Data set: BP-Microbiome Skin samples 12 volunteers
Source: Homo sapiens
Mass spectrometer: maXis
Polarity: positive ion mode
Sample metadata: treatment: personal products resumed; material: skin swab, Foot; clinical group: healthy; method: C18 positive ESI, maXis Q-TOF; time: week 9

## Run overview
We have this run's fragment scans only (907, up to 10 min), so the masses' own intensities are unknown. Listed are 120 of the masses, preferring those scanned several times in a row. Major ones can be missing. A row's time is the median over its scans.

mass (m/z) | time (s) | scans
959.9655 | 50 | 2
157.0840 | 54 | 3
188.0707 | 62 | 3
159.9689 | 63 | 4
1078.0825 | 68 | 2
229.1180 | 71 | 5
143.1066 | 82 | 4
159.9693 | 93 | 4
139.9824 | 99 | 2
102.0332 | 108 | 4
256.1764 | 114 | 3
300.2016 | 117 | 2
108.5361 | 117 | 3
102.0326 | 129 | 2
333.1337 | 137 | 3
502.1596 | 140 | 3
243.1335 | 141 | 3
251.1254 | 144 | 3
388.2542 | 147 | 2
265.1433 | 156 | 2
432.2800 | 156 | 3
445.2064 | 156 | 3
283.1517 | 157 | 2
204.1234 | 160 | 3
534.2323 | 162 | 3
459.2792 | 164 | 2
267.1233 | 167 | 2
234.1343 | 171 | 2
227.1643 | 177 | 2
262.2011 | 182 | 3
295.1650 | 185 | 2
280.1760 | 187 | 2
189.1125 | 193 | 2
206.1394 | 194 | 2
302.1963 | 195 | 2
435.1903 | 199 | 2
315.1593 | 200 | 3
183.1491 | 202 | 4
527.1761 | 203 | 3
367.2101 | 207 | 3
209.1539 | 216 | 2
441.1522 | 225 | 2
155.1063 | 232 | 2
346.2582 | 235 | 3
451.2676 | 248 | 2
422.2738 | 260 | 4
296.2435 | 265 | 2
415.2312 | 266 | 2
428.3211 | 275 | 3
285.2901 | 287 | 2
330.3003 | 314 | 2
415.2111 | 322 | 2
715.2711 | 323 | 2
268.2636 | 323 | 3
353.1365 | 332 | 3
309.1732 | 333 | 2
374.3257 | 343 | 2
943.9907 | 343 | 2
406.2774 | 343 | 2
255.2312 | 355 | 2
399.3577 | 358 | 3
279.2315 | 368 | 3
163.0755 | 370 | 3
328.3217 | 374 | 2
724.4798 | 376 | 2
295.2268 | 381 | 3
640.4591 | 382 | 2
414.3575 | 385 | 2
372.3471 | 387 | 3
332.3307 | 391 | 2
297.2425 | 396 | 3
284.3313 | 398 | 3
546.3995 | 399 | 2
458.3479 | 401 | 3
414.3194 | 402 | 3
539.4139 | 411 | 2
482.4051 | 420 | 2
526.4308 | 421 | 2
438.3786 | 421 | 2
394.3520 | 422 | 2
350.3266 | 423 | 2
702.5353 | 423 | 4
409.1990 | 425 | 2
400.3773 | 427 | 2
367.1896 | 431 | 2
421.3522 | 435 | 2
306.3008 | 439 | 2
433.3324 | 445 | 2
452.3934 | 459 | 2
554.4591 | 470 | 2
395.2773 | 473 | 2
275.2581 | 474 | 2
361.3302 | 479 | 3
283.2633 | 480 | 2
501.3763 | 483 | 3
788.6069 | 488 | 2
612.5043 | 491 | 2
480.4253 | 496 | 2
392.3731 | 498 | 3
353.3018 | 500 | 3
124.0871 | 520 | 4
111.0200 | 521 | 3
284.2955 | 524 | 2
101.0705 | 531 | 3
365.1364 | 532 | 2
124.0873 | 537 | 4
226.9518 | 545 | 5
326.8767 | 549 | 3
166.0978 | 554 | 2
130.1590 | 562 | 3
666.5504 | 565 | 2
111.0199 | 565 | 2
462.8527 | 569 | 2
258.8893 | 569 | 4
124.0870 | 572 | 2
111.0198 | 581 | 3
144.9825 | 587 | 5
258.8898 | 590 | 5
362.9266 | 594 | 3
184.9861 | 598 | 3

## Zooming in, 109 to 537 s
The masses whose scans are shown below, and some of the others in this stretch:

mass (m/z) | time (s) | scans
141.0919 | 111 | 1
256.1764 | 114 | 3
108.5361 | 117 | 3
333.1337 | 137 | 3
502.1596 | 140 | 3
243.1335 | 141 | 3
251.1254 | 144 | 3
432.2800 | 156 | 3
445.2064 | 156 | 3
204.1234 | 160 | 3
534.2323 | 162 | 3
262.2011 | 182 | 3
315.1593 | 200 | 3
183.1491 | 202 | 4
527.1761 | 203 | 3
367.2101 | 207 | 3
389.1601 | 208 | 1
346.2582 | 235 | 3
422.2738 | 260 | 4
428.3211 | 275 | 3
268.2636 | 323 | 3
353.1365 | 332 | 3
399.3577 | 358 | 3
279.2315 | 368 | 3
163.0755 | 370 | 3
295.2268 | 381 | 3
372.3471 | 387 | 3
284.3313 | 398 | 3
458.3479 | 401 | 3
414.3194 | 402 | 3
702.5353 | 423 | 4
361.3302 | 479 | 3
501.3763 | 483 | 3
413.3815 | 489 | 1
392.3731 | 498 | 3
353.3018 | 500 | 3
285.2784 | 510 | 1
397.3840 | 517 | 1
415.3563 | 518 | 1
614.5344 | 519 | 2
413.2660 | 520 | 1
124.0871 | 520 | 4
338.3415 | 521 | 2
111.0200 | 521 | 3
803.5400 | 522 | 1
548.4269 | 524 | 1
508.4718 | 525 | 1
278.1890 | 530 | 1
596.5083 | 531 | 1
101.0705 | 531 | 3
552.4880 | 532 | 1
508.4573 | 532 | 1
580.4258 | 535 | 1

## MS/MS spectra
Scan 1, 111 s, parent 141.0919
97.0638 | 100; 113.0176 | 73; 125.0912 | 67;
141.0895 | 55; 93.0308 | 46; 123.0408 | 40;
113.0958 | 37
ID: Best ion formula, uncertain: C8H13O2+. A better scan would help confirm this.

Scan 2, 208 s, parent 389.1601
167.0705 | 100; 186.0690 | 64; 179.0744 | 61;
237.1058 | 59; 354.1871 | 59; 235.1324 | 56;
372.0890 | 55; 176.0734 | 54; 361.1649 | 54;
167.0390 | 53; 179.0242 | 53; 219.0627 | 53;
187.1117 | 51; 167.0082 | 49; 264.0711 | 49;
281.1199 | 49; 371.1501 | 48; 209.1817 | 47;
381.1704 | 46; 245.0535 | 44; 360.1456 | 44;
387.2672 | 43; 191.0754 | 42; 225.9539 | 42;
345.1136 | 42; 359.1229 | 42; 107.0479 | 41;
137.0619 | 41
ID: Best ion formula, uncertain: C21H25O7+. This spectrum alone may not be enough to confirm it. Some main peaks are unassigned, so the spectrum may be mixed.

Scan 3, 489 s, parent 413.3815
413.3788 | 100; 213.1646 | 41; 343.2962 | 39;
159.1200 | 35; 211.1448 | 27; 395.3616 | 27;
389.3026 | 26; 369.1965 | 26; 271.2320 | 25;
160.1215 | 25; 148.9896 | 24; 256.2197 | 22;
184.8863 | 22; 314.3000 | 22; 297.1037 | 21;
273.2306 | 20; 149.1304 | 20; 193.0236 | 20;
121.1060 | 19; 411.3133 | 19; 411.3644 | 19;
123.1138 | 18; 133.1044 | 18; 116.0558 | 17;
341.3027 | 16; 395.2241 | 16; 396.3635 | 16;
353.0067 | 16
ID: Ion formula C29H49O+; adduct and structure open. A better scan would help confirm this. Some main peaks are unassigned, so the spectrum may be mixed.

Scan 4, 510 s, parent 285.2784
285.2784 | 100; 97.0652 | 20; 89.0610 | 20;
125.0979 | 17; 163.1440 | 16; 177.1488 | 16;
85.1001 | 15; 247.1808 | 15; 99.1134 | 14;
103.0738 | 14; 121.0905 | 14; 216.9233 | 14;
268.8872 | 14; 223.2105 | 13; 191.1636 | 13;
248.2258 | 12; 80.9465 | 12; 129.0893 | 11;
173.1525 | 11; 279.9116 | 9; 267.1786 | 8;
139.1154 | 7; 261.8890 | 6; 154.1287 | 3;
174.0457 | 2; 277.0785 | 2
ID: C18H37O2+; most likely C18H36O2 as [M+H]+. No structure assigned.

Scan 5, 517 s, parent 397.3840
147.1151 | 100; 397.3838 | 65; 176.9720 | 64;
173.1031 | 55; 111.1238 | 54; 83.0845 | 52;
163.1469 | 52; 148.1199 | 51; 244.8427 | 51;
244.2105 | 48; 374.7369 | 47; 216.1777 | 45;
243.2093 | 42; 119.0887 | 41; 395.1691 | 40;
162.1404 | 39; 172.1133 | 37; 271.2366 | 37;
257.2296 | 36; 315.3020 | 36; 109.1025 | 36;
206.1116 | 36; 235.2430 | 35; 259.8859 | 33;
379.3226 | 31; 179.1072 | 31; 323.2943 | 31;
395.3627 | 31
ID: Best ion formula, uncertain: C29H49+. May be an in-source fragment. Some main peaks are unassigned, so the spectrum may be mixed.

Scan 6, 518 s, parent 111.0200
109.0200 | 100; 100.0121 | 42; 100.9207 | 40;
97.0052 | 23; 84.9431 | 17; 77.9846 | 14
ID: Best ion formula, uncertain: C2H8O3P+. A better scan would help confirm this. Some main peaks are unassigned, so the spectrum may be mixed.

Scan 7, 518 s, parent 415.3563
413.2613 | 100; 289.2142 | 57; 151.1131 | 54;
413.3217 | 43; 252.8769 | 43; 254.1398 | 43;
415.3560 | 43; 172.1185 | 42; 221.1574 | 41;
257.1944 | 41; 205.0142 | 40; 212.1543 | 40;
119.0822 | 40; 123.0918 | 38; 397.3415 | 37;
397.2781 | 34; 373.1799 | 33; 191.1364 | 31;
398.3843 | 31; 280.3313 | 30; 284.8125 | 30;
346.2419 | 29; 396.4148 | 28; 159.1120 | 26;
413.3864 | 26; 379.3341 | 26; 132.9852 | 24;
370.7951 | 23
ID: Best ion formula, uncertain: C28H47O2+. Some main peaks are unassigned, so the spectrum may be mixed.

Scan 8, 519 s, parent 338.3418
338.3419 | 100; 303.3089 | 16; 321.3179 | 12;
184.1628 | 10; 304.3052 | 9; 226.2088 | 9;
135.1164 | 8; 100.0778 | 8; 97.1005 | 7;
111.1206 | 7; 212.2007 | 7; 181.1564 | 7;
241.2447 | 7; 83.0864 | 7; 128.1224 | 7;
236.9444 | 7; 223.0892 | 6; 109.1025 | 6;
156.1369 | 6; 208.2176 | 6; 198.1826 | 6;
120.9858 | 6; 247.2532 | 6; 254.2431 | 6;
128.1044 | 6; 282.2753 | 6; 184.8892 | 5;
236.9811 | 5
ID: Best ion formula, uncertain: C22H44NO+.

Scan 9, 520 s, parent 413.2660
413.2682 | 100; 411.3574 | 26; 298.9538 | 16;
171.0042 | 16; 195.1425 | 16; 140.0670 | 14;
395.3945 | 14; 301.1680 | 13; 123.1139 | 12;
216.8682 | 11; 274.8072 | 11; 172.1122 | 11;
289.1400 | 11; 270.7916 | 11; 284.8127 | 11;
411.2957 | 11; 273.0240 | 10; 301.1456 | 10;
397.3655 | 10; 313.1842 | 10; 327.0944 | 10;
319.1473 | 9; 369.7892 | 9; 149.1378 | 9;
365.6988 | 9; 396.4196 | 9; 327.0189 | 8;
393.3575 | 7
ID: Best ion formula, uncertain: C24H38NaO4+. A better scan would help confirm this. Some main peaks are unassigned, so the spectrum may be mixed.

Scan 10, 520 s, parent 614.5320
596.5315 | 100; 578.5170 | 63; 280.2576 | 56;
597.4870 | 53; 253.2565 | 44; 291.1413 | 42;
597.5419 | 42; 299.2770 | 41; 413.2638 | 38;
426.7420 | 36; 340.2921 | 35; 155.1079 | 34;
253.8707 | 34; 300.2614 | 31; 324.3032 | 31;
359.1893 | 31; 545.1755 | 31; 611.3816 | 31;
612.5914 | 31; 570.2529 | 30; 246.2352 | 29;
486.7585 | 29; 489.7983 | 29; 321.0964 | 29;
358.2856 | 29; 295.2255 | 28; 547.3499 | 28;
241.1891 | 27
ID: Best ion formula, uncertain: C36H72NO6+. A better scan would help confirm this. Some main peaks are unassigned, so the spectrum may be mixed.

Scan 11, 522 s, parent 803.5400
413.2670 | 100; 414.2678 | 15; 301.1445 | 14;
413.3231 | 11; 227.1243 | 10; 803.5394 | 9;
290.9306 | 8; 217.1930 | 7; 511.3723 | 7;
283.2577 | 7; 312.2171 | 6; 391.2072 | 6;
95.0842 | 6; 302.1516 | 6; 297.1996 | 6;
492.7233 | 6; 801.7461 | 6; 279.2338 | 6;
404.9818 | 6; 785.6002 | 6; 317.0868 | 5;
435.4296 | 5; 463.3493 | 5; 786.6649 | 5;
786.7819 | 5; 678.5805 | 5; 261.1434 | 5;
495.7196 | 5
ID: Best ion formula, uncertain: C48H76NaO8+.
Peak formulas, by exact mass: 227.1243: C10H20NaO4+; 261.1434: C14H22NaO3+; 279.2338: C18H31O2+; 301.1445: C18H21O4+; 511.3723: C31H52NaO4+; 803.5394: C48H76NaO8+ precursor

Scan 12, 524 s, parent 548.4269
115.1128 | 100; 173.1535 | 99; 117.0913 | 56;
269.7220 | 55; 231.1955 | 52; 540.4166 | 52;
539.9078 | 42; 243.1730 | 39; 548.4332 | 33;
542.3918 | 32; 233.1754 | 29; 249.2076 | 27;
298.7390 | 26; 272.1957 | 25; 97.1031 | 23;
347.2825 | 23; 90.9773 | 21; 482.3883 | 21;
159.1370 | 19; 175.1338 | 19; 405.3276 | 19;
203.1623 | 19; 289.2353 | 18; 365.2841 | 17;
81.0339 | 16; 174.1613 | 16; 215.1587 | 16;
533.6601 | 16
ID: Small ions: 174.1613 C8H20N3O+, 115.1128 C7H15O+. No formula scored well. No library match.

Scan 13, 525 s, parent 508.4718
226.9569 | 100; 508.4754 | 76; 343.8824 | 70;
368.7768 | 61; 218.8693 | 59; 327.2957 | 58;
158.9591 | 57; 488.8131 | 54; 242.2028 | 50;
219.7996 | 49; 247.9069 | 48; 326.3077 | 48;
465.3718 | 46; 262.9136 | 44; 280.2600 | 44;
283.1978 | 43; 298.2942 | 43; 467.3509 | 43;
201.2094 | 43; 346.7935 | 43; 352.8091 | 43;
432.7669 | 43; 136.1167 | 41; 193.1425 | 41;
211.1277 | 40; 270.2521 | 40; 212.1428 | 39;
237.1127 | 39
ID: Best ion formula, uncertain: C32H62NO3+. A better scan would help confirm this. Some main peaks are unassigned, so the spectrum may be mixed.

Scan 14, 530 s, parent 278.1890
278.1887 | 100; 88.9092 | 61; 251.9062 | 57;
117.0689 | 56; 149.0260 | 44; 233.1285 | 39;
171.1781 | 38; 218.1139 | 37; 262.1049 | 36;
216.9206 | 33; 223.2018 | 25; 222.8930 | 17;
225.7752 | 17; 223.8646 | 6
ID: Best ion formula, uncertain: C20H24N+. A better scan would help confirm this. Some main peaks are unassigned, so the spectrum may be mixed.

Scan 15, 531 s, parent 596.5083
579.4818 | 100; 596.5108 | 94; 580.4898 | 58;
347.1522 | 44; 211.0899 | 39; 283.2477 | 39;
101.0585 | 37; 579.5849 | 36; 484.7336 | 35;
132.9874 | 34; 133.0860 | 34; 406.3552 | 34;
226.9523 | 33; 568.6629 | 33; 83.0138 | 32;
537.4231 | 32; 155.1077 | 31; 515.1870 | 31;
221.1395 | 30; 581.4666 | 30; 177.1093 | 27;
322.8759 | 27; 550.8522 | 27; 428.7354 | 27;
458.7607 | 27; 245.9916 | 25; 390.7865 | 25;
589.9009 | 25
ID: Ion formula C32H70NO8+; adduct and structure open. A better scan would help confirm this. Some main peaks are unassigned, so the spectrum may be mixed.

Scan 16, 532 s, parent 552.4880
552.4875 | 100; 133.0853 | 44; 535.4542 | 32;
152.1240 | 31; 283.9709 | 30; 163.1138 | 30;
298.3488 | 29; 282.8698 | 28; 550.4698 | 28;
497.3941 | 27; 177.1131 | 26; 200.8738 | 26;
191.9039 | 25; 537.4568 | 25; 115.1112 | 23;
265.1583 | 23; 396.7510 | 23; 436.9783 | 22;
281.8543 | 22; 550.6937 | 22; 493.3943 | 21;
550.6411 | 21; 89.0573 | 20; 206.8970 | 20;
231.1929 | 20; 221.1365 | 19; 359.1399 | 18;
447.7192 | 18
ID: Best ion formula, uncertain: C30H66NO7+. A better scan would help confirm this. Some main peaks are unassigned, so the spectrum may be mixed.

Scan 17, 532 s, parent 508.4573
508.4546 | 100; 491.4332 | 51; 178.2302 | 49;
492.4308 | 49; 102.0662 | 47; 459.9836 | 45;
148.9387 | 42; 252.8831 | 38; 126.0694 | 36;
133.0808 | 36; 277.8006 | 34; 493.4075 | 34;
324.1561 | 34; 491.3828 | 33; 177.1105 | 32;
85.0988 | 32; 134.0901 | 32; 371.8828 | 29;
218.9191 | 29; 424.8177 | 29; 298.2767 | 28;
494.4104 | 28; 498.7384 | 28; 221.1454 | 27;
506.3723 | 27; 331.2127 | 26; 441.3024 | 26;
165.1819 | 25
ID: Ion formula C28H62NO6+; adduct and structure open. A better scan would help confirm this. Some main peaks are unassigned, so the spectrum may be mixed.

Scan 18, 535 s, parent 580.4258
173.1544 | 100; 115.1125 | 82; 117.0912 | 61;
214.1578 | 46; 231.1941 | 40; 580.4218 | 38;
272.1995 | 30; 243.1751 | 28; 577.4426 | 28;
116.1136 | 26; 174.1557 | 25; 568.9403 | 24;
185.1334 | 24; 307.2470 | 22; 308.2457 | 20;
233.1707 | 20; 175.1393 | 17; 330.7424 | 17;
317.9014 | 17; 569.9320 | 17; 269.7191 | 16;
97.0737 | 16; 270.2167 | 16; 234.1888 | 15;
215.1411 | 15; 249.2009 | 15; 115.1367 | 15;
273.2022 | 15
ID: Formula candidates: C33H58NO7+, score 0.08. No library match.

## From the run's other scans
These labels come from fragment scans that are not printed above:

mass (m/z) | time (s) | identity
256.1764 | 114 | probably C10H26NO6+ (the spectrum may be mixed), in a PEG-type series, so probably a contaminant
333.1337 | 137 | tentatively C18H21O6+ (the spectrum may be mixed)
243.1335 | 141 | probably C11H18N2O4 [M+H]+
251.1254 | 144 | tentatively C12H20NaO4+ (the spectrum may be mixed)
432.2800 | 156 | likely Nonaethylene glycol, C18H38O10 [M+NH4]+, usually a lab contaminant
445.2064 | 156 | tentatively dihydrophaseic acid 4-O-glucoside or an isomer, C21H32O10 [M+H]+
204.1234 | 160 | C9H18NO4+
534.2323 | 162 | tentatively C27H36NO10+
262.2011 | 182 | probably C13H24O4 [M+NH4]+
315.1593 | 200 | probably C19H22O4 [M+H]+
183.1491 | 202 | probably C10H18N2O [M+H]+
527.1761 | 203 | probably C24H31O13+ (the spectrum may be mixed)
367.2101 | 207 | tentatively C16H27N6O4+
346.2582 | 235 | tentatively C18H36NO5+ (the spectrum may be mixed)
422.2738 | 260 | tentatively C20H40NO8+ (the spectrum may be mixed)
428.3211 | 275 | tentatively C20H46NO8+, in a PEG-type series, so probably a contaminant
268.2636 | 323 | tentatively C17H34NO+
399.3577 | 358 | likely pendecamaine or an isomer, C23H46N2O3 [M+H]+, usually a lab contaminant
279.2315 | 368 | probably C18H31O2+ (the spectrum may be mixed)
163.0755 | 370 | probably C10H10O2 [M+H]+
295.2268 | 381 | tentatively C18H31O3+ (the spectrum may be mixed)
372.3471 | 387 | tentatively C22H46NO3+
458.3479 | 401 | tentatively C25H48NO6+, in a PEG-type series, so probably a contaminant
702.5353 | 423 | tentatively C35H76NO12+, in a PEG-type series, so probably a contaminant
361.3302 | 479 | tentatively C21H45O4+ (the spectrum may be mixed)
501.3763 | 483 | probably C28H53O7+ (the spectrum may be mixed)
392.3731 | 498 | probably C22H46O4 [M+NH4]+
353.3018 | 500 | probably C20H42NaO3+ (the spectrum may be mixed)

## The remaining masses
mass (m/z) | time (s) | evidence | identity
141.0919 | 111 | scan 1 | tentatively C8H13O2+
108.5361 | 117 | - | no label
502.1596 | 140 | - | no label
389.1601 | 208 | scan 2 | tentatively C21H25O7+ (the spectrum may be mixed)
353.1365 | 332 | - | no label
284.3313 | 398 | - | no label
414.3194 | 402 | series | probably an ethoxylated polymer, one of a series 44.026 Da apart in neutral mass
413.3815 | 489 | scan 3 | probably C29H49O+ (the spectrum may be mixed)
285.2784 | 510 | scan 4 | probably C18H36O2 [M+H]+
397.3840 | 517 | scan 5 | tentatively C29H49+ (the spectrum may be mixed)
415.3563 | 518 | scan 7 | tentatively C28H47O2+ (the spectrum may be mixed)
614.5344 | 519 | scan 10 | tentatively C36H72NO6+ (the spectrum may be mixed)
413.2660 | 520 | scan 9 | tentatively C24H38NaO4+ (the spectrum may be mixed)
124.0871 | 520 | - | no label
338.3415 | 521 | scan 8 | tentatively C22H44NO+
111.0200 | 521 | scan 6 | tentatively C2H8O3P+ (the spectrum may be mixed)
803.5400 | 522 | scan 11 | tentatively C48H76NaO8+
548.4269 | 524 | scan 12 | no label
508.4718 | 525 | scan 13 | tentatively C32H62NO3+ (the spectrum may be mixed)
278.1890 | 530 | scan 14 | tentatively C20H24N+ (the spectrum may be mixed)
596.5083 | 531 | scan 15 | probably C32H70NO8+ (the spectrum may be mixed)
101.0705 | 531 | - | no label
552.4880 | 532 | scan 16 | tentatively C30H66NO7+ (the spectrum may be mixed)
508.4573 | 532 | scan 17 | probably C28H62NO6+ (the spectrum may be mixed)
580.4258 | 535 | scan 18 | no label